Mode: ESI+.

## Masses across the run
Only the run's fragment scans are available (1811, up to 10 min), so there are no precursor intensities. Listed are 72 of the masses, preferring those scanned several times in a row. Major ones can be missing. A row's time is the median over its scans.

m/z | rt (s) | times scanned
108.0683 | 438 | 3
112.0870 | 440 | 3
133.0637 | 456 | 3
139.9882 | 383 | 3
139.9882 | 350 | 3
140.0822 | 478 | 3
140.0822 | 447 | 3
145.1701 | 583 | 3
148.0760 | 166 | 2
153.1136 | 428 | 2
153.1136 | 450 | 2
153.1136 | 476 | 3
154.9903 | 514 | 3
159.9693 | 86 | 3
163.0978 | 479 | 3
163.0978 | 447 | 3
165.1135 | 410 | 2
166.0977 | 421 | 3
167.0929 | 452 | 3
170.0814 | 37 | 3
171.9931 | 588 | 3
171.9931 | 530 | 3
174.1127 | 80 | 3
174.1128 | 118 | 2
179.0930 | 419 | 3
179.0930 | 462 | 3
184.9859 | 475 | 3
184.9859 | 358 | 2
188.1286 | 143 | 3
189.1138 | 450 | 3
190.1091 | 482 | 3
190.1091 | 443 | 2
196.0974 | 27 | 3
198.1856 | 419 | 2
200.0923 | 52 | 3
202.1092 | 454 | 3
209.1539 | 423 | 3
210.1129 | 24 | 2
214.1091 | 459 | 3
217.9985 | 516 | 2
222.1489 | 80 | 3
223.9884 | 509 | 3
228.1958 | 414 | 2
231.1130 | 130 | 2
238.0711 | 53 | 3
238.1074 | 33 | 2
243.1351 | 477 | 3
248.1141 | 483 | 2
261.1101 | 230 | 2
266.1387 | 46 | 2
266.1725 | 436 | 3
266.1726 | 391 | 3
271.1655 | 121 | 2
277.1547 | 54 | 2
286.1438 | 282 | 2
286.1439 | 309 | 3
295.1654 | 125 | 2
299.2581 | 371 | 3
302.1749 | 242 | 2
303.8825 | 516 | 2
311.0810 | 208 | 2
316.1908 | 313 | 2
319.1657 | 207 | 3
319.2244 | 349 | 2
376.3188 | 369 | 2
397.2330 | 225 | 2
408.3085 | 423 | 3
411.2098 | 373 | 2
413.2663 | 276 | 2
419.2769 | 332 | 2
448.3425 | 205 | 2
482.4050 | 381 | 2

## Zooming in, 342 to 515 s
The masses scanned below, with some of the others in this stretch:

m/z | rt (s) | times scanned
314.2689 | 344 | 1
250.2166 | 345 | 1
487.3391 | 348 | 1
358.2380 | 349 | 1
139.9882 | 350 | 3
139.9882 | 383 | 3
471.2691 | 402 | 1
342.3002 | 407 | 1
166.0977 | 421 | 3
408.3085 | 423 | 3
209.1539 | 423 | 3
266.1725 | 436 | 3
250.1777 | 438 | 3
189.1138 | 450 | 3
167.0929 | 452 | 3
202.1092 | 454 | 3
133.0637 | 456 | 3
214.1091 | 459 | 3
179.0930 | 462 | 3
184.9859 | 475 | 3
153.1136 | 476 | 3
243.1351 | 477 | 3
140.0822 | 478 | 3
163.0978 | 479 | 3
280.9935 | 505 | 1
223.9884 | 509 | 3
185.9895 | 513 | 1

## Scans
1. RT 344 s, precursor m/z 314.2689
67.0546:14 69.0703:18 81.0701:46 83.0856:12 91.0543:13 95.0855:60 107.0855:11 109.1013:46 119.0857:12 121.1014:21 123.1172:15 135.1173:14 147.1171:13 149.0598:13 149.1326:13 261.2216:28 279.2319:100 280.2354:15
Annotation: Likely formula C18H32O3 ([M+NH4]+, ion C18H36NO3+). (p = 0.94).
Peak assignments:
  279.2319 = C18H31O2+
  261.2216 = C18H29O+
  149.1326 = C11H17+
  147.1171 = C11H15+
  135.1173 = C10H15+
  123.1172 = C9H15+
  121.1014 = C9H13+
  119.0857 = C9H11+
  109.1013 = C8H13+
  107.0855 = C8H11+
  95.0855 = C7H11+
  91.0543 = C7H7+
  83.0856 = C6H11+
  81.0701 = C6H9+
  69.0703 = C5H9+
  67.0546 = C5H7+

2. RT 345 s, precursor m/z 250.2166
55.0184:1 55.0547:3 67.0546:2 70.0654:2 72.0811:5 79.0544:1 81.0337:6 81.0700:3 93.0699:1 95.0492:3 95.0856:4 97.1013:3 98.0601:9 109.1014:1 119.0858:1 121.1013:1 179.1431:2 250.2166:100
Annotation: Probably FA 12:2 amide of pyrrolidine, C16H27NO, as [M+H]+. (p = 0.71).
Peak assignments:
  250.2166 = C16H28NO+ precursor
  179.1431 = C12H19O+
  121.1013 = C9H13+
  119.0858 = C9H11+
  109.1014 = C8H13+
  98.0601 = C5H8NO+
  97.1013 = C7H13+
  95.0856 = C7H11+
  95.0492 = C6H7O+
  93.0699 = C7H9+
  81.0700 = C6H9+
  81.0337 = C5H5O+
  79.0544 = C6H7+
  72.0811 = C4H10N+
  70.0654 = C4H8N+
  67.0546 = C5H7+
  55.0547 = C4H7+
  55.0184 = C3H3O+

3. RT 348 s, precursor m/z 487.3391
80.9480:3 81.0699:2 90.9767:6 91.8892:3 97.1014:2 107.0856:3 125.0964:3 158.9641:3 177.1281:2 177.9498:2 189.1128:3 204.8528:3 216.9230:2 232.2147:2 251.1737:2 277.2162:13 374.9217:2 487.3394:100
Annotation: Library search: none. No confident formula. Small ions: 125.0964 C8H13O+, 107.0856 C8H11+, 97.1014 C7H13+, 81.0699 C6H9+.

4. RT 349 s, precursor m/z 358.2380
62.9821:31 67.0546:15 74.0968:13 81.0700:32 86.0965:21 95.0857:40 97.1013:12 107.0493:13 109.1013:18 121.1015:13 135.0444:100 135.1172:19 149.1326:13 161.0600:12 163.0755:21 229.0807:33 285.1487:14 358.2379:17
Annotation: Likely formula C22H31NO3 ([M+H]+, ion C22H32NO3+). (p = 0.84). Class: Benzodioxoles.
Candidates for C22H31NO3 [M+H]+, with the chance of each:
  Dihydroretrofractamide B, CC(C)CNC(=O)C=CC=CCCCCCCc1ccc2c(c1)OCO2 (0.17)
  something else (0.83)
Peak assignments:
  358.2379 = C22H32NO3+ precursor
  285.1487 = C18H21O3+
  163.0755 = C10H11O2+
  161.0600 = C10H9O2+
  149.1326 = C11H17+
  135.1172 = C10H15+
  135.0444 = C8H7O2+
  121.1015 = C9H13+
  109.1013 = C8H13+
  107.0493 = C7H7O+
  97.1013 = C7H13+
  95.0857 = C7H11+
  86.0965 = C5H12N+
  81.0700 = C6H9+
  74.0968 = C4H12N+
  67.0546 = C5H7+

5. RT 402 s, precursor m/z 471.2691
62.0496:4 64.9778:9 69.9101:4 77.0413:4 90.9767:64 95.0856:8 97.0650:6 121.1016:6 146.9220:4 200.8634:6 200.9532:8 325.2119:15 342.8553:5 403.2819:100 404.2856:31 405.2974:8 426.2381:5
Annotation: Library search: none. No confident formula. Neutral losses: C6H10O4 to 325.2119. Small ions: 121.1016 C9H13+, 97.0650 C6H9O+, 95.0856 C7H11+.

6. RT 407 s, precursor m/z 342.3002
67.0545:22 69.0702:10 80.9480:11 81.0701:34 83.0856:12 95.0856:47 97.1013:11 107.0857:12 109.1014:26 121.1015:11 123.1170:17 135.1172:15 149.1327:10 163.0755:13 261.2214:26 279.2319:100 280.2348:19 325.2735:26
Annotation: Tentatively the lipid FA 18:2;O ethyl ester (C20H36O3, [M+NH4]+). (p = 0.66).
Peak assignments:
  325.2735 = C20H37O3+
  279.2319 = C18H31O2+
  261.2214 = C18H29O+
  149.1327 = C11H17+
  135.1172 = C10H15+
  123.1170 = C9H15+
  121.1015 = C9H13+
  109.1014 = C8H13+
  107.0857 = C8H11+
  97.1013 = C7H13+
  95.0856 = C7H11+
  83.0856 = C6H11+
  81.0701 = C6H9+
  69.0702 = C5H9+
  67.0545 = C5H7+

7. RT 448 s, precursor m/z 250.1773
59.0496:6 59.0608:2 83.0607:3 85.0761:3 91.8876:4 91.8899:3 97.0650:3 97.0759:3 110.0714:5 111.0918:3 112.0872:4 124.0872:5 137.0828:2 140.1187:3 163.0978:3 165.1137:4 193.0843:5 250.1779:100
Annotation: Ion formula probably C13H25NNaO2+. Another ion of the same compound would help confirm this.

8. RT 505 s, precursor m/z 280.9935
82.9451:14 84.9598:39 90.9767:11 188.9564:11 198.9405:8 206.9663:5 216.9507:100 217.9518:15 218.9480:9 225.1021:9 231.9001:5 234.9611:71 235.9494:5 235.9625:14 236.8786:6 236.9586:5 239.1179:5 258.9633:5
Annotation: Reads as inorganic or metal-containing ion. (p = 0.80)

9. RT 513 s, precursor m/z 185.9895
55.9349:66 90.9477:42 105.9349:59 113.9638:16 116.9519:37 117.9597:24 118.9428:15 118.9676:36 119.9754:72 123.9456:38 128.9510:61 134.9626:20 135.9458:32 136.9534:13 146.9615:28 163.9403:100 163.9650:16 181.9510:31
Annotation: Reads as inorganic or metal-containing ion. (p = 0.80)

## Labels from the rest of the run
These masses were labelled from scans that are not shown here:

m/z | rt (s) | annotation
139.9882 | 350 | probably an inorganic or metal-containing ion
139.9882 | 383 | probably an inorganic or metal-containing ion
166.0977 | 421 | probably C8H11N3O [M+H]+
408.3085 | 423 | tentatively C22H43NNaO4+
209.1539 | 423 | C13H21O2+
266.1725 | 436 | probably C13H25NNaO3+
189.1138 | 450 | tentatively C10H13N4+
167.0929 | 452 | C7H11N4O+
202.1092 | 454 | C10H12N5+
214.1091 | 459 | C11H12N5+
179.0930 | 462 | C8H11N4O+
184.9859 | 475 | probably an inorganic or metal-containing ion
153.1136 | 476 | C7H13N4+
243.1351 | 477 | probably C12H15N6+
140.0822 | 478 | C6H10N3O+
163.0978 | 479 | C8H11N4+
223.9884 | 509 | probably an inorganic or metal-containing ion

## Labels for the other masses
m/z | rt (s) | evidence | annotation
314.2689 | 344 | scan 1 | probably C18H32O3 [M+NH4]+
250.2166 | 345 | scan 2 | likely FA 12:2 amide of pyrrolidine, C16H27NO [M+H]+
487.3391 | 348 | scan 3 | no label
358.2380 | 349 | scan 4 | probably C22H31NO3 [M+H]+
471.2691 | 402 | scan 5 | no label
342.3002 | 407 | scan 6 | tentatively FA 18:2;O ethyl ester, C20H36O3 [M+NH4]+
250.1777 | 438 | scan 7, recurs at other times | tentatively C13H25NNaO2+ (perhaps background, or a peak's tail)
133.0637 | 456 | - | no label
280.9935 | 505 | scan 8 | probably an inorganic or metal-containing ion
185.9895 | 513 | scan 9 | probably an inorganic or metal-containing ion